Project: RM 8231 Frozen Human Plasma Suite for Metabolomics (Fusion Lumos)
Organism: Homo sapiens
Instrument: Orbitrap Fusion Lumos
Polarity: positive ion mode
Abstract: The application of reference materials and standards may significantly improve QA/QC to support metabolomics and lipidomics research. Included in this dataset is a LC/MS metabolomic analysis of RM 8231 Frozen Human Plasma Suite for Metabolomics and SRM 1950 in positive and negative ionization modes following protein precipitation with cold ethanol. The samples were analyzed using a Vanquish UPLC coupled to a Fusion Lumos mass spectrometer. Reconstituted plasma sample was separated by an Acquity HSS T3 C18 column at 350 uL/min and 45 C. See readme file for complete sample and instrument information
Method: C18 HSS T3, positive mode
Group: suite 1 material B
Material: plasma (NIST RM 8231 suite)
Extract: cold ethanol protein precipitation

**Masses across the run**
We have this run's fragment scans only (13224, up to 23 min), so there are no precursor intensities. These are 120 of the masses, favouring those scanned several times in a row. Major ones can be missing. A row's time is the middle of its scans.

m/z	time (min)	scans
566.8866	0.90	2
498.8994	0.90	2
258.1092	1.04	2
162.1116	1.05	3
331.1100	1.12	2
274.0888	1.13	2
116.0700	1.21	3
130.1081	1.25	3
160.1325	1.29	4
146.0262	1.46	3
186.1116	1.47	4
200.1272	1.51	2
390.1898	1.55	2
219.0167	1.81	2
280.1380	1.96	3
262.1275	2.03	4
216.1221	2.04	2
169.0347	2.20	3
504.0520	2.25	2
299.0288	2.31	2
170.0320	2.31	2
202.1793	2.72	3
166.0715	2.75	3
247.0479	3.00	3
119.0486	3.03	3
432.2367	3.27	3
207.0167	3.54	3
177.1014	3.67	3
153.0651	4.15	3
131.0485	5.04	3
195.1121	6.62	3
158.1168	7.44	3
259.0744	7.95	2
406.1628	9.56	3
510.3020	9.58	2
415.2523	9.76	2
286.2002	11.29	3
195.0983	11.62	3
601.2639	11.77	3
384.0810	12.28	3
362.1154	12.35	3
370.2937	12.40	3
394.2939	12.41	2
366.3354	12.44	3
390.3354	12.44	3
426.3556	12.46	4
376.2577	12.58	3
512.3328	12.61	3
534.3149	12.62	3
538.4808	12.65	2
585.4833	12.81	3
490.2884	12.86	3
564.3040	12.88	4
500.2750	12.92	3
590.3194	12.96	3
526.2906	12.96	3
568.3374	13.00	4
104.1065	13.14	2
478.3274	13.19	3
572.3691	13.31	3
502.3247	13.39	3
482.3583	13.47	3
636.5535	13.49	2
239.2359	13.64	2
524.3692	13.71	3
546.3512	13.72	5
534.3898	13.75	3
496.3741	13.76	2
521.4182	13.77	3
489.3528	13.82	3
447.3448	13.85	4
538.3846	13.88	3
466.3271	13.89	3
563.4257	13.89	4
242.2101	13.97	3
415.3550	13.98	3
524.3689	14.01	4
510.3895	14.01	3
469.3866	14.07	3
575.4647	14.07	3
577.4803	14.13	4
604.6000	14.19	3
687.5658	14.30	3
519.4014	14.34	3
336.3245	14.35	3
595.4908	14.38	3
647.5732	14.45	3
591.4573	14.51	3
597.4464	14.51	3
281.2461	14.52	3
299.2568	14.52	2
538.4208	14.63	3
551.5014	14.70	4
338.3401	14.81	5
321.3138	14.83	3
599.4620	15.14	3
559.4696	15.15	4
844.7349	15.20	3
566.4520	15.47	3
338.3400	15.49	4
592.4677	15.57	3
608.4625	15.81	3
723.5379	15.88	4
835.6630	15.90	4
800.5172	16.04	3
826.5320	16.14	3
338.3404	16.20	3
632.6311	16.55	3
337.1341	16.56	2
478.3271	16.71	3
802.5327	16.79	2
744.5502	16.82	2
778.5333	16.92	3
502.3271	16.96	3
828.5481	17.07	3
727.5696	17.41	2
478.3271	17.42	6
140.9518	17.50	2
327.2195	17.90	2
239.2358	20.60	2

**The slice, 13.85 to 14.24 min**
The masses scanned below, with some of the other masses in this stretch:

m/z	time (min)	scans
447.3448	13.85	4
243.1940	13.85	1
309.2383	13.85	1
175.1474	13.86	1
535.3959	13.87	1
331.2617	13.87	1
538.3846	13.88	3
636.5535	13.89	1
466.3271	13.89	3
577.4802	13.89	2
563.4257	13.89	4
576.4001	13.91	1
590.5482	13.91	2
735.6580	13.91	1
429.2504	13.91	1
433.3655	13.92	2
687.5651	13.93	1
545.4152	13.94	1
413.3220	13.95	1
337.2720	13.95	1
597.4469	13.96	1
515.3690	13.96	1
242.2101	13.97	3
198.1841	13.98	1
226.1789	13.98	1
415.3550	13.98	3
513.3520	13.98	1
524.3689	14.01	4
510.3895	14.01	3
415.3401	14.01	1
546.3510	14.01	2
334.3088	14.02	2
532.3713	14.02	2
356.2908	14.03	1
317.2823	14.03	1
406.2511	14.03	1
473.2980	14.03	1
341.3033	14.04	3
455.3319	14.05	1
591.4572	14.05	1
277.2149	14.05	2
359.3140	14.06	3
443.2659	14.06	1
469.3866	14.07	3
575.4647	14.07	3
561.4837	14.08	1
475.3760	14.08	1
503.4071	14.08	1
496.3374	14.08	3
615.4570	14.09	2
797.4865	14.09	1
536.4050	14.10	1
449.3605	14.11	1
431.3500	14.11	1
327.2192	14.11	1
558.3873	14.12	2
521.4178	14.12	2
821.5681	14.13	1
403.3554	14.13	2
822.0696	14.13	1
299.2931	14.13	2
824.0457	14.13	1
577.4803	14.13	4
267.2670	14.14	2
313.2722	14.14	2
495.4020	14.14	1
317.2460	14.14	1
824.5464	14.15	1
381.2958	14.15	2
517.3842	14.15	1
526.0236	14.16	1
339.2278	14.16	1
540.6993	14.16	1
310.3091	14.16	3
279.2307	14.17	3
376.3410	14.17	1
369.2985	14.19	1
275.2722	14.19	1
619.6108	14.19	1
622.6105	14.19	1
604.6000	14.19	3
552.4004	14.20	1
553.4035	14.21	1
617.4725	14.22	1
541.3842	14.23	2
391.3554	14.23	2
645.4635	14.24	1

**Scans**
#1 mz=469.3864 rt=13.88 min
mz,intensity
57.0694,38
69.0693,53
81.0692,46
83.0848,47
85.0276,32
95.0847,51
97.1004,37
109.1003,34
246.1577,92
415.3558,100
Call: Fragments with one fitting formula: 109.1003 C8H13+, 97.1004 C7H13+, 95.0847 C7H11+, 85.0276 C4H5O2+, 83.0848 C6H11+, 81.0692 C6H9+, 69.0693 C5H9+, 57.0694 C4H9+.

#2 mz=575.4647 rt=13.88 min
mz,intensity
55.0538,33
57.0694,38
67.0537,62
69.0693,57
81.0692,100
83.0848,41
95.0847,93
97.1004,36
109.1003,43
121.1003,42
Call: Best ion formula, uncertain: C36H63O5+.
Peak formulas, by exact mass: m/z 55.0538 C4H7+ | m/z 57.0694 C4H9+ | m/z 67.0537 C5H7+ | m/z 69.0693 C5H9+ | m/z 81.0692 C6H9+ | m/z 83.0848 C6H11+ | m/z 95.0847 C7H11+ | m/z 97.1004 C7H13+ | m/z 109.1003 C8H13+ | m/z 121.1003 C9H13+

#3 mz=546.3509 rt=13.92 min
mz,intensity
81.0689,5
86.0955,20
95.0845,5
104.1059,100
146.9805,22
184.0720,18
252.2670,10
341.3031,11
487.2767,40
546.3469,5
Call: C26H54NNaO7P+; most likely C26H54NO7P as [M+Na]+. No structure assigned.
Peak formulas, by exact mass: m/z 81.0689 C6H9+ | m/z 86.0955 C5H12N+ | m/z 95.0845 C7H11+ | m/z 104.1059 C5H14NO+ | m/z 146.9805 C2H5NaO4P+ | m/z 252.2670 C17H34N+ | m/z 341.3031 C21H41O3+ | m/z 487.2767 C23H45NaO7P+ loss of C3H9N | m/z 546.3469 C26H54NNaO7P+ precursor

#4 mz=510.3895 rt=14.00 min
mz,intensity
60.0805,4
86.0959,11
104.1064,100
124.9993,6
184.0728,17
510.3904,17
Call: LPC O-18:0, C26H56NO6P, [M+H]+ (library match).
Peak formulas, by exact mass: m/z 60.0805 C3H10N+ | m/z 86.0959 C5H12N+ | m/z 104.1064 C5H14NO+ | m/z 124.9993 C2H6O4P+ | m/z 184.0728 C5H15NO4P+ | m/z 510.3904 C26H57NO6P+ precursor

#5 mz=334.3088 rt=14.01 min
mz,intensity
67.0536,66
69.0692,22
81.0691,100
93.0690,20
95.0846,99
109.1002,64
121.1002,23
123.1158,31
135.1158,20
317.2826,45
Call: Composition C22H40NO+; not identified further.
Peak formulas, by exact mass: m/z 67.0536 C5H7+ | m/z 69.0692 C5H9+ | m/z 81.0691 C6H9+ | m/z 93.0690 C7H9+ | m/z 95.0846 C7H11+ | m/z 109.1002 C8H13+ | m/z 121.1002 C9H13+ | m/z 123.1158 C9H15+ | m/z 135.1158 C10H15+ loss of C12H25NO

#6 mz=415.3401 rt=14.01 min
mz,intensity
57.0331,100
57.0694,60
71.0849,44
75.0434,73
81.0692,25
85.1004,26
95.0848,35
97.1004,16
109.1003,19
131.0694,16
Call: C24H47O5+; most likely C24H46O5 as [M+H]+. No structure assigned.
Peak formulas, by exact mass: m/z 57.0331 C3H5O+ | m/z 57.0694 C4H9+ | m/z 71.0849 C5H11+ | m/z 75.0434 C3H7O2+ | m/z 81.0692 C6H9+ | m/z 85.1004 C6H13+ | m/z 95.0848 C7H11+ | m/z 97.1004 C7H13+ | m/z 109.1003 C8H13+ | m/z 131.0694 C6H11O3+

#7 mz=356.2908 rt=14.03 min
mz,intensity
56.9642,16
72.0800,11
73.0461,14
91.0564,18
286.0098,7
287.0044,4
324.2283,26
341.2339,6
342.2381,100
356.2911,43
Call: Composition C22H39NNaO+; not identified further. This ion alone may not settle the call. Much of the strong signal is not assigned to this ion.

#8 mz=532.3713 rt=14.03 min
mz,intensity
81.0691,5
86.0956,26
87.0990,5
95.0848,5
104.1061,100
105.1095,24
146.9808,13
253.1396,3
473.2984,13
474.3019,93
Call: Appears at about the same time as scan 4, and together they fit one molecule, C26H56NO6P, as [M+H]+ there and [M+Na]+ here. A weak lead: LPC O-18:0, C26H56NO6P, [M+Na]+.
Peak formulas, by exact mass: m/z 81.0691 C6H9+ | m/z 86.0956 C5H12N+ | m/z 95.0848 C7H11+ | m/z 104.1061 C5H14NO+ | m/z 146.9808 C2H5NaO4P+

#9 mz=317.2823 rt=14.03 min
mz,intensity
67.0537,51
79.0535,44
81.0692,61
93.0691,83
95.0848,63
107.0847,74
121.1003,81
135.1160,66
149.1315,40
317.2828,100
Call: Composition C22H37O+; not identified further.
Peak formulas, by exact mass: m/z 67.0537 C5H7+ | m/z 79.0535 C6H7+ | m/z 81.0692 C6H9+ | m/z 93.0691 C7H9+ | m/z 95.0848 C7H11+ | m/z 107.0847 C8H11+ | m/z 121.1003 C9H13+ loss of C13H24O | m/z 135.1160 C10H15+ loss of C12H22O | m/z 149.1315 C11H17+ loss of C11H20O | m/z 317.2828 C22H37O+ precursor

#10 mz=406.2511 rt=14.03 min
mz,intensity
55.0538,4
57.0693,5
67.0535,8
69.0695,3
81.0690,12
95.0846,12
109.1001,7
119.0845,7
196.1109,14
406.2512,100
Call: Best ion formula, uncertain: C30H32N+.
Peak formulas, by exact mass: m/z 55.0538 C4H7+ | m/z 57.0693 C4H9+ | m/z 67.0535 C5H7+ | m/z 69.0695 C5H9+ | m/z 81.0690 C6H9+ | m/z 95.0846 C7H11+ | m/z 109.1001 C8H13+ | m/z 119.0845 C9H11+ | m/z 196.1109 C14H14N+ | m/z 406.2512 C30H32N+ precursor

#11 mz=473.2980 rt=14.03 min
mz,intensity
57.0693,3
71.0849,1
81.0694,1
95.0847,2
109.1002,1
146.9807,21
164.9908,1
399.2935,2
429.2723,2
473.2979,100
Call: Best ion formula, uncertain: C23H47NaO6P+.
Peak formulas, by exact mass: m/z 57.0693 C4H9+ | m/z 71.0849 C5H11+ | m/z 81.0694 C6H9+ | m/z 95.0847 C7H11+ | m/z 109.1002 C8H13+ | m/z 146.9807 C2H5NaO4P+ | m/z 164.9908 C2H7NaO5P+ | m/z 473.2979 C23H47NaO6P+ precursor

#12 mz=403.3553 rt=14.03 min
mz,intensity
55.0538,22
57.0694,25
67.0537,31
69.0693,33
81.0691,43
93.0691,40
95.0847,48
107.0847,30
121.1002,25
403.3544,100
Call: Composition C27H47O2+; not identified further.
Peak formulas, by exact mass: m/z 55.0538 C4H7+ | m/z 57.0694 C4H9+ | m/z 67.0537 C5H7+ | m/z 69.0693 C5H9+ | m/z 81.0691 C6H9+ | m/z 93.0691 C7H9+ | m/z 95.0847 C7H11+ | m/z 107.0847 C8H11+ | m/z 121.1002 C9H13+ | m/z 403.3544 C27H47O2+ precursor

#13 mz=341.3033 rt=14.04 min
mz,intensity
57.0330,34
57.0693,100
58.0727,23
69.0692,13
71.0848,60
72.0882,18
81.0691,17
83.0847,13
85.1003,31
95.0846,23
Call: Probably MG 18:0, C21H42O4, as [M+H-H2O]+.
Peak formulas, by exact mass: m/z 57.0330 C3H5O+ | m/z 57.0693 C4H9+ | m/z 69.0692 C5H9+ | m/z 71.0848 C5H11+ | m/z 81.0691 C6H9+ | m/z 83.0847 C6H11+ | m/z 85.1003 C6H13+ | m/z 95.0846 C7H11+

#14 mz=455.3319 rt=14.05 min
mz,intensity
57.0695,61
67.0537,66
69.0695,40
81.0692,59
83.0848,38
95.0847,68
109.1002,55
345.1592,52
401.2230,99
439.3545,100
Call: Fragments with one fitting formula: 109.1002 C8H13+, 95.0847 C7H11+, 83.0848 C6H11+, 81.0692 C6H9+, 69.0695 C5H9+, 67.0537 C5H7+, 57.0695 C4H9+.

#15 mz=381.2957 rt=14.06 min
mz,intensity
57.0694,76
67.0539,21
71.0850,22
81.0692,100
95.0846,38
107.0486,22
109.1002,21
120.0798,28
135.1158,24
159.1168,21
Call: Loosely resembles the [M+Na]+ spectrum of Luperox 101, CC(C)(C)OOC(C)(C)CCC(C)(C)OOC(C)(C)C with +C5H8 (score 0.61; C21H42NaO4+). Fragments with one fitting formula: 135.1158 C10H15+, 120.0798 C8H10N+, 109.1002 C8H13+, 107.0486 C7H7O+, 95.0846 C7H11+, 81.0692 C6H9+, 71.0850 C5H11+, 67.0539 C5H7+, 57.0694 C4H9+. Often a marker: 120.0798 (phenylalanine immonium); isomers are possible.

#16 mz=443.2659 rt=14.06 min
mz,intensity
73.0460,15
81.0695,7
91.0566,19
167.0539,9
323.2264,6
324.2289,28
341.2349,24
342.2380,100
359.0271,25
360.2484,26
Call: Fragments with one fitting formula: 81.0695 C6H9+.

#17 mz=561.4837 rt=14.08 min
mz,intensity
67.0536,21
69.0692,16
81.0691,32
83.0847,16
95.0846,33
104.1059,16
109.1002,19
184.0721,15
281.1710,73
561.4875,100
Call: Composition C36H65O4+; not identified further.
Possible structures for C36H66O5 [M+H-H2O]+ (probability): 0.04 CCCCCCC(O)CC=CCCCCCCCC(=O)OC(=O)CCCCCCCC=CCC(O)CCCCCC | 0.04 CCCCCC=CCC(CCCCCCCCC(=O)O)OC(CC=CCCCCC)CCCCCCCCC(=O)O | 0.04 CCCCCCC(CC=CCCCCCCCC(=O)O)OC(CC=CCCCCCCCC(=O)O)CCCCCC | 0.03 CCCCCCC(O)CC=CCCCCCCCC(=O)OC(CC=CCCCCCCCC(=O)O)CCCCCC | 0.85 other
Peak formulas, by exact mass: m/z 67.0536 C5H7+ | m/z 69.0692 C5H9+ | m/z 81.0691 C6H9+ | m/z 83.0847 C6H11+ | m/z 95.0846 C7H11+ | m/z 109.1002 C8H13+ | m/z 561.4875 C36H65O4+ precursor

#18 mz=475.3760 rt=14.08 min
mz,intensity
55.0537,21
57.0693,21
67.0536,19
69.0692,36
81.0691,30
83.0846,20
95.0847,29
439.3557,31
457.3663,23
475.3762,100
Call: Composition C30H51O4+; not identified further.
Peak formulas, by exact mass: m/z 55.0537 C4H7+ | m/z 57.0693 C4H9+ | m/z 67.0536 C5H7+ | m/z 69.0692 C5H9+ | m/z 81.0691 C6H9+ | m/z 83.0846 C6H11+ | m/z 95.0847 C7H11+ | m/z 475.3762 C30H51O4+ precursor

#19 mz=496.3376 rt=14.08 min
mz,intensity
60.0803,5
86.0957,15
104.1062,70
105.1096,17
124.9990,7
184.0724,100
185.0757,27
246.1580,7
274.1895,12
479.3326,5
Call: Level 3: LPC 16:0 | C24H50NO7P | [M+H]+. The spectrum gives chain length, not branching or attachment site.
Peak formulas, by exact mass: m/z 60.0803 C3H10N+ | m/z 86.0957 C5H12N+ | m/z 104.1062 C5H14NO+ | m/z 124.9990 C2H6O4P+ | m/z 184.0724 C5H15NO4P+

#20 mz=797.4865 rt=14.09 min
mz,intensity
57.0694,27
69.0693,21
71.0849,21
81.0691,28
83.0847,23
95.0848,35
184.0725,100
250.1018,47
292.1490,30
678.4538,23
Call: Fragments with one fitting formula: 95.0848 C7H11+, 83.0847 C6H11+, 81.0691 C6H9+, 71.0849 C5H11+, 69.0693 C5H9+, 57.0694 C4H9+.

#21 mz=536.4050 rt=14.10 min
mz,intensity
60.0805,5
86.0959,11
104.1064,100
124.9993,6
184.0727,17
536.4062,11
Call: Probably LPC O-20:1, C28H58NO6P, as [M+H]+.
Peak formulas, by exact mass: m/z 60.0805 C3H10N+ | m/z 86.0959 C5H12N+ | m/z 104.1064 C5H14NO+ | m/z 124.9993 C2H6O4P+ | m/z 184.0727 C5H15NO4P+ | m/z 536.4062 C28H59NO6P+ precursor

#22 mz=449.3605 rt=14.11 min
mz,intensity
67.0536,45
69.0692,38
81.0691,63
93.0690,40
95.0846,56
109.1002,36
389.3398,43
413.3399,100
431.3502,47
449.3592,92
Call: Composition C28H49O4+; not identified further.
Peak formulas, by exact mass: m/z 67.0536 C5H7+ | m/z 69.0692 C5H9+ | m/z 81.0691 C6H9+ | m/z 93.0690 C7H9+ | m/z 95.0846 C7H11+ | m/z 109.1002 C8H13+ | m/z 431.3502 C28H47O3+ loss of H2O | m/z 449.3592 C28H49O4+ precursor

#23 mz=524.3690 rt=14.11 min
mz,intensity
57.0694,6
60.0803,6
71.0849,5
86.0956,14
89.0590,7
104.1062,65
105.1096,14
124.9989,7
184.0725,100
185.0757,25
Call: Comes out with scan 3, and together they fit one molecule, C26H54NO7P, as [M+Na]+ there and [M+H]+ here. Fragments are those of a lysophosphatidylcholine. Mass fits LPC 18:0, C26H54NO7P, as [M+H]+. The spectrum gives chain length, not branching or attachment site.
Peak formulas, by exact mass: m/z 57.0694 C4H9+ | m/z 60.0803 C3H10N+ | m/z 71.0849 C5H11+ | m/z 86.0956 C5H12N+ | m/z 104.1062 C5H14NO+ | m/z 124.9989 C2H6O4P+ | m/z 184.0725 C5H15NO4P+

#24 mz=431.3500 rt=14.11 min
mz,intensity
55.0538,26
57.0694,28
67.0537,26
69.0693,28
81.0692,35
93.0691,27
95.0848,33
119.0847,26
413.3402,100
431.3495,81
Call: Composition C28H47O3+; not identified further.
Peak formulas, by exact mass: m/z 55.0538 C4H7+ | m/z 57.0694 C4H9+ | m/z 67.0537 C5H7+ | m/z 69.0693 C5H9+ | m/z 81.0692 C6H9+ | m/z 93.0691 C7H9+ | m/z 95.0848 C7H11+ | m/z 119.0847 C9H11+ | m/z 431.3495 C28H47O3+ precursor

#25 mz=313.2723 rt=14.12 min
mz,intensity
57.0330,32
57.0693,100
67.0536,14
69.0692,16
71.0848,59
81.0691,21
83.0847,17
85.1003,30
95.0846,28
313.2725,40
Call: Composition C19H37O3+; not identified further.
Peak formulas, by exact mass: m/z 57.0330 C3H5O+ | m/z 57.0693 C4H9+ | m/z 67.0536 C5H7+ | m/z 69.0692 C5H9+ | m/z 71.0848 C5H11+ | m/z 81.0691 C6H9+ | m/z 83.0847 C6H11+ | m/z 85.1003 C6H13+ | m/z 95.0846 C7H11+ | m/z 313.2725 C19H37O3+ precursor

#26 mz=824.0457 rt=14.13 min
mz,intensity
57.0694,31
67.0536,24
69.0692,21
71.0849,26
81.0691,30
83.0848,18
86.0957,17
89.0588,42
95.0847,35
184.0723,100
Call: Fragments with one fitting formula: 95.0847 C7H11+, 89.0588 C4H9O2+, 86.0957 C5H12N+, 83.0848 C6H11+, 81.0691 C6H9+, 71.0849 C5H11+, 69.0692 C5H9+, 67.0536 C5H7+, 57.0694 C4H9+. Often a marker: 89.0588 (polyethylene glycol unit); isomers are possible.

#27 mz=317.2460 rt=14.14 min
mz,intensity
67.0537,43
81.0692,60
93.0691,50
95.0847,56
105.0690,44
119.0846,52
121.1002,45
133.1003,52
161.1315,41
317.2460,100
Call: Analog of 6-pentadeca-1,3,6,9-tetraenyloxan-2-one (CCCCCC=CCC=CCC=CC=CC1CCCC(=O)O1); mass difference +14.0157, +CH2. 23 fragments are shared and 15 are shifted. That gives C21H32O2 ([M+H]+). Likely change: one more CH2 (methylated form or homolog). The formula is firmer than the structure.
Peak formulas, by exact mass: m/z 67.0537 C5H7+ | m/z 81.0692 C6H9+ | m/z 93.0691 C7H9+ | m/z 95.0847 C7H11+ | m/z 105.0690 C8H9+ | m/z 119.0846 C9H11+ loss of C12H22O2 | m/z 121.1002 C9H13+ loss of C12H20O2 | m/z 133.1003 C10H13+ loss of C11H20O2 | m/z 161.1315 C12H17+ loss of C9H16O2 | m/z 317.2460 C21H33O2+ precursor

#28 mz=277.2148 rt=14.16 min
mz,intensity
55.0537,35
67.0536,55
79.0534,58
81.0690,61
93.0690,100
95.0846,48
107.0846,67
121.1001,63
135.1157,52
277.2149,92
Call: Composition C18H29O2+; not identified further.
Peak formulas, by exact mass: m/z 55.0537 C4H7+ | m/z 67.0536 C5H7+ | m/z 79.0534 C6H7+ loss of C12H22O2 | m/z 81.0690 C6H9+ loss of C12H20O2 | m/z 93.0690 C7H9+ loss of C11H20O2 | m/z 95.0846 C7H11+ loss of C11H18O2 | m/z 107.0846 C8H11+ loss of C10H18O2 | m/z 121.1001 C9H13+ loss of C9H16O2 | m/z 135.1157 C10H15+ loss of C8H14O2 | m/z 277.2149 C18H29O2+ precursor

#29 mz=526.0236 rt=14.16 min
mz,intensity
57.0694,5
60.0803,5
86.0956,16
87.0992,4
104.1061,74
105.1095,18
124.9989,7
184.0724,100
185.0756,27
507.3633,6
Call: Fragments with one fitting formula: 104.1061 C5H14NO+, 86.0956 C5H12N+, 57.0694 C4H9+. Often a marker: 104.1061 (choline); isomers are possible.

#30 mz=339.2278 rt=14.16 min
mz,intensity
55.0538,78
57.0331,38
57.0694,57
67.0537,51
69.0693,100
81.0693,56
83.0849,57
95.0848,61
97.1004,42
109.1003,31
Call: Elutes with scan 27, and the two masses fit one molecule, C21H32O2, as [M+H]+ there and [M+Na]+ here. That would make the ion C21H32NaO2+.
Peak formulas, by exact mass: m/z 55.0538 C4H7+ | m/z 57.0331 C3H5O+ | m/z 57.0694 C4H9+ | m/z 67.0537 C5H7+ | m/z 69.0693 C5H9+ | m/z 81.0693 C6H9+ | m/z 83.0849 C6H11+ | m/z 95.0848 C7H11+ | m/z 97.1004 C7H13+ | m/z 109.1003 C8H13+

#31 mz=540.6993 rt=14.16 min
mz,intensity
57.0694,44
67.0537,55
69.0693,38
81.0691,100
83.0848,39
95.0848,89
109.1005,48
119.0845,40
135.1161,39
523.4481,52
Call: Fragments with one fitting formula: 135.1161 C10H15+, 119.0845 C9H11+, 109.1005 C8H13+, 95.0848 C7H11+, 83.0848 C6H11+, 81.0691 C6H9+, 69.0693 C5H9+, 67.0537 C5H7+, 57.0694 C4H9+.

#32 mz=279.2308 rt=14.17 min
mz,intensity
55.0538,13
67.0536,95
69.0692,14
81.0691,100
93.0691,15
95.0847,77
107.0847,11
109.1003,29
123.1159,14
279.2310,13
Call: Composition C18H31O2+; not identified further.
Peak formulas, by exact mass: m/z 55.0538 C4H7+ | m/z 67.0536 C5H7+ | m/z 69.0692 C5H9+ | m/z 81.0691 C6H9+ loss of C12H22O2 | m/z 93.0691 C7H9+ loss of C11H22O2 | m/z 95.0847 C7H11+ loss of C11H20O2 | m/z 107.0847 C8H11+ loss of C10H20O2 | m/z 109.1003 C8H13+ loss of C10H18O2 | m/z 123.1159 C9H15+ loss of C9H16O2 | m/z 279.2310 C18H31O2+ precursor

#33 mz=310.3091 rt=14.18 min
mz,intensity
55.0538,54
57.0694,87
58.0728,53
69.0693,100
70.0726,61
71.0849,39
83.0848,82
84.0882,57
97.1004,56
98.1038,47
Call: Composition C20H40NO+; not identified further.
Peak formulas, by exact mass: m/z 55.0538 C4H7+ | m/z 57.0694 C4H9+ | m/z 69.0693 C5H9+ | m/z 71.0849 C5H11+ | m/z 83.0848 C6H11+ | m/z 97.1004 C7H13+

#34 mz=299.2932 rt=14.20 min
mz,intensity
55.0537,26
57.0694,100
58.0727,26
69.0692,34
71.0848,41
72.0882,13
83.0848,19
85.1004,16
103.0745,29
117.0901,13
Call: C19H39O2+; most likely C19H38O2 as [M+H]+. No structure assigned.
Peak formulas, by exact mass: m/z 55.0537 C4H7+ | m/z 57.0694 C4H9+ | m/z 69.0692 C5H9+ | m/z 71.0848 C5H11+ | m/z 83.0848 C6H11+ | m/z 85.1004 C6H13+ | m/z 103.0745 C5H11O2+ loss of C14H28 | m/z 117.0901 C6H13O2+ loss of C13H26

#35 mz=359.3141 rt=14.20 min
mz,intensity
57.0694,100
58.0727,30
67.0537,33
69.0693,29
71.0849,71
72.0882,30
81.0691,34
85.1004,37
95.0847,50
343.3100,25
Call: C21H42O4, [M+H]+: MG 18:0 or an isomer (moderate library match). Branching and the place of the chain on the backbone are not determined.
Peak formulas, by exact mass: m/z 57.0694 C4H9+ | m/z 67.0537 C5H7+ | m/z 69.0693 C5H9+ | m/z 71.0849 C5H11+ | m/z 81.0691 C6H9+ | m/z 85.1004 C6H13+ | m/z 95.0847 C7H11+

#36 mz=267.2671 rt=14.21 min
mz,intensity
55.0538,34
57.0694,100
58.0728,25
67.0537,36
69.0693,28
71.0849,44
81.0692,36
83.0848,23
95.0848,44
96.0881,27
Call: Composition C18H35O+; not identified further.
Peak formulas, by exact mass: m/z 55.0538 C4H7+ | m/z 57.0694 C4H9+ | m/z 67.0537 C5H7+ | m/z 69.0693 C5H9+ loss of C13H26O | m/z 71.0849 C5H11+ loss of C13H24O | m/z 81.0692 C6H9+ loss of C12H26O | m/z 83.0848 C6H11+ loss of C12H24O | m/z 95.0848 C7H11+ loss of C11H24O

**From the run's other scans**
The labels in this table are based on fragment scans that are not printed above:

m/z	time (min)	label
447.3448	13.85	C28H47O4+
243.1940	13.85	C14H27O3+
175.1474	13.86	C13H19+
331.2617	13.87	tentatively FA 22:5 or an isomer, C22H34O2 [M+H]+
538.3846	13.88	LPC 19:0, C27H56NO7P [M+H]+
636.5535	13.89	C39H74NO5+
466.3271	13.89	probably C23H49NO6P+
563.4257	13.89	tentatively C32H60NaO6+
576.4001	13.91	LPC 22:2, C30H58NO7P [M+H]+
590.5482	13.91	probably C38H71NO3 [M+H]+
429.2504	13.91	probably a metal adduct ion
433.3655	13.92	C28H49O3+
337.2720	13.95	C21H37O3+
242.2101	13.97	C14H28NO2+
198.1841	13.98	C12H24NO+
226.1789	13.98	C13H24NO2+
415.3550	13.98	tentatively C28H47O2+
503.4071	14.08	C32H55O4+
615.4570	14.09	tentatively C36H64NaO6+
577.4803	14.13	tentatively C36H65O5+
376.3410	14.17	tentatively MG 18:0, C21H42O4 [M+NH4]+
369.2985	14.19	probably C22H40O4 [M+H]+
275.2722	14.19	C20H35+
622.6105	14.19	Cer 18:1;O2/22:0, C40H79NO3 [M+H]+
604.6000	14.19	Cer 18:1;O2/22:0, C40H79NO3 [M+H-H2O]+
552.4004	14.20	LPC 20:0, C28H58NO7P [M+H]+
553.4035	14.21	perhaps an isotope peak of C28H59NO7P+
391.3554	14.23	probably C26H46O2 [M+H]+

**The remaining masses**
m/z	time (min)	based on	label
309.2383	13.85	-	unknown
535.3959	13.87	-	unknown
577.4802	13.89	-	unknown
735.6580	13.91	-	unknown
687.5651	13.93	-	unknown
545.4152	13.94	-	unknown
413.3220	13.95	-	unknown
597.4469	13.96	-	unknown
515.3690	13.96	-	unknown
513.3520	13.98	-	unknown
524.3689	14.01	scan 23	LPC 18:0, C26H54NO7P [M+H]+
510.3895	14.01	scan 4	putatively LPC O-18:0, C26H56NO6P [M+H]+
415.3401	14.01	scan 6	probably C24H46O5 [M+H]+
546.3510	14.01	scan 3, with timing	probably [M+Na]+ of the molecule that gives 524.3689 (LPC 18:0)
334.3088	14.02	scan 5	C22H40NO+
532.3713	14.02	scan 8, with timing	probably [M+Na]+ of the molecule that gives 510.3895 (putatively LPC O-18:0)
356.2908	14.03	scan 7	probably C22H39NNaO+ (the spectrum may be mixed)
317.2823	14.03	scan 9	C22H37O+
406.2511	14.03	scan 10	tentatively C30H32N+
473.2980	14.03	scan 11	tentatively C23H47NaO6P+
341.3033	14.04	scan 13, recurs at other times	likely MG 18:0, C21H42O4 [M+H-H2O]+ (perhaps background, or a peak's tail)
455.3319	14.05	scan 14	unknown
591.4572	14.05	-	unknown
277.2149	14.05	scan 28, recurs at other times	C18H29O2+ (perhaps background, or a peak's tail)
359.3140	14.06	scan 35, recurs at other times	tentatively MG 18:0 or an isomer, C21H42O4 [M+H]+ (perhaps background, or a peak's tail)
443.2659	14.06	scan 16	unknown
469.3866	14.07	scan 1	unknown
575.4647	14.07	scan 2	tentatively C36H63O5+
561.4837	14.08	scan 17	C36H65O4+
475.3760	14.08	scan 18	C30H51O4+
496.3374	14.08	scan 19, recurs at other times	LPC 16:0, C24H50NO7P [M+H]+ (perhaps background, or a peak's tail)
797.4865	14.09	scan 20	unknown
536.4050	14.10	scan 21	likely LPC O-20:1, C28H58NO6P [M+H]+
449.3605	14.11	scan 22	C28H49O4+
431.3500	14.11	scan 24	C28H47O3+
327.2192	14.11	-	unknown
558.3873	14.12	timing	probably [M+Na]+ of the molecule that gives 536.4050 (likely LPC O-20:1)
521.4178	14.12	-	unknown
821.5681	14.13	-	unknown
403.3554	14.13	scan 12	C27H47O2+
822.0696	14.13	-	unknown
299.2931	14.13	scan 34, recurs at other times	probably C19H38O2 [M+H]+ (perhaps background, or a peak's tail)
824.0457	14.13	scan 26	unknown
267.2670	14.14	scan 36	C18H35O+
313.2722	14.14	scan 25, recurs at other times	C19H37O3+ (perhaps background, or a peak's tail)
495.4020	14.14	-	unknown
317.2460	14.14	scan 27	probably C21H32O2 [M+H]+
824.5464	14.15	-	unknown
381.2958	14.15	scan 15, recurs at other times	unknown (perhaps background, or a peak's tail)
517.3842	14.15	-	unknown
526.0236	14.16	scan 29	unknown
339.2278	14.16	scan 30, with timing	probably [M+Na]+ of the molecule that gives 317.2460 (C21H32O2)
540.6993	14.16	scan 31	unknown
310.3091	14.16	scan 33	C20H40NO+
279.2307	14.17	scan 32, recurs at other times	C18H31O2+ (perhaps background, or a peak's tail)
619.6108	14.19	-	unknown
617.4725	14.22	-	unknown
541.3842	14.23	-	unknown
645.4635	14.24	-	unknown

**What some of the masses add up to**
- At 14.01 min, 2 masses probably come from one molecule, LPC 18:0 (C26H54NO7P): 524.3689 [M+H]+ and 546.3510 [M+Na]+.
- At 14.01 min, 2 masses probably come from one molecule, putatively LPC O-18:0 (C26H56NO6P): 510.3895 [M+H]+ and 532.3713 [M+Na]+.
- At 14.10 min, 2 masses probably come from one molecule, likely LPC O-20:1 (C28H58NO6P): 536.4050 [M+H]+ and 558.3873 [M+Na]+.
- At 14.14 min, 2 masses probably come from one molecule, C21H32O2: 317.2460 [M+H]+ and 339.2278 [M+Na]+.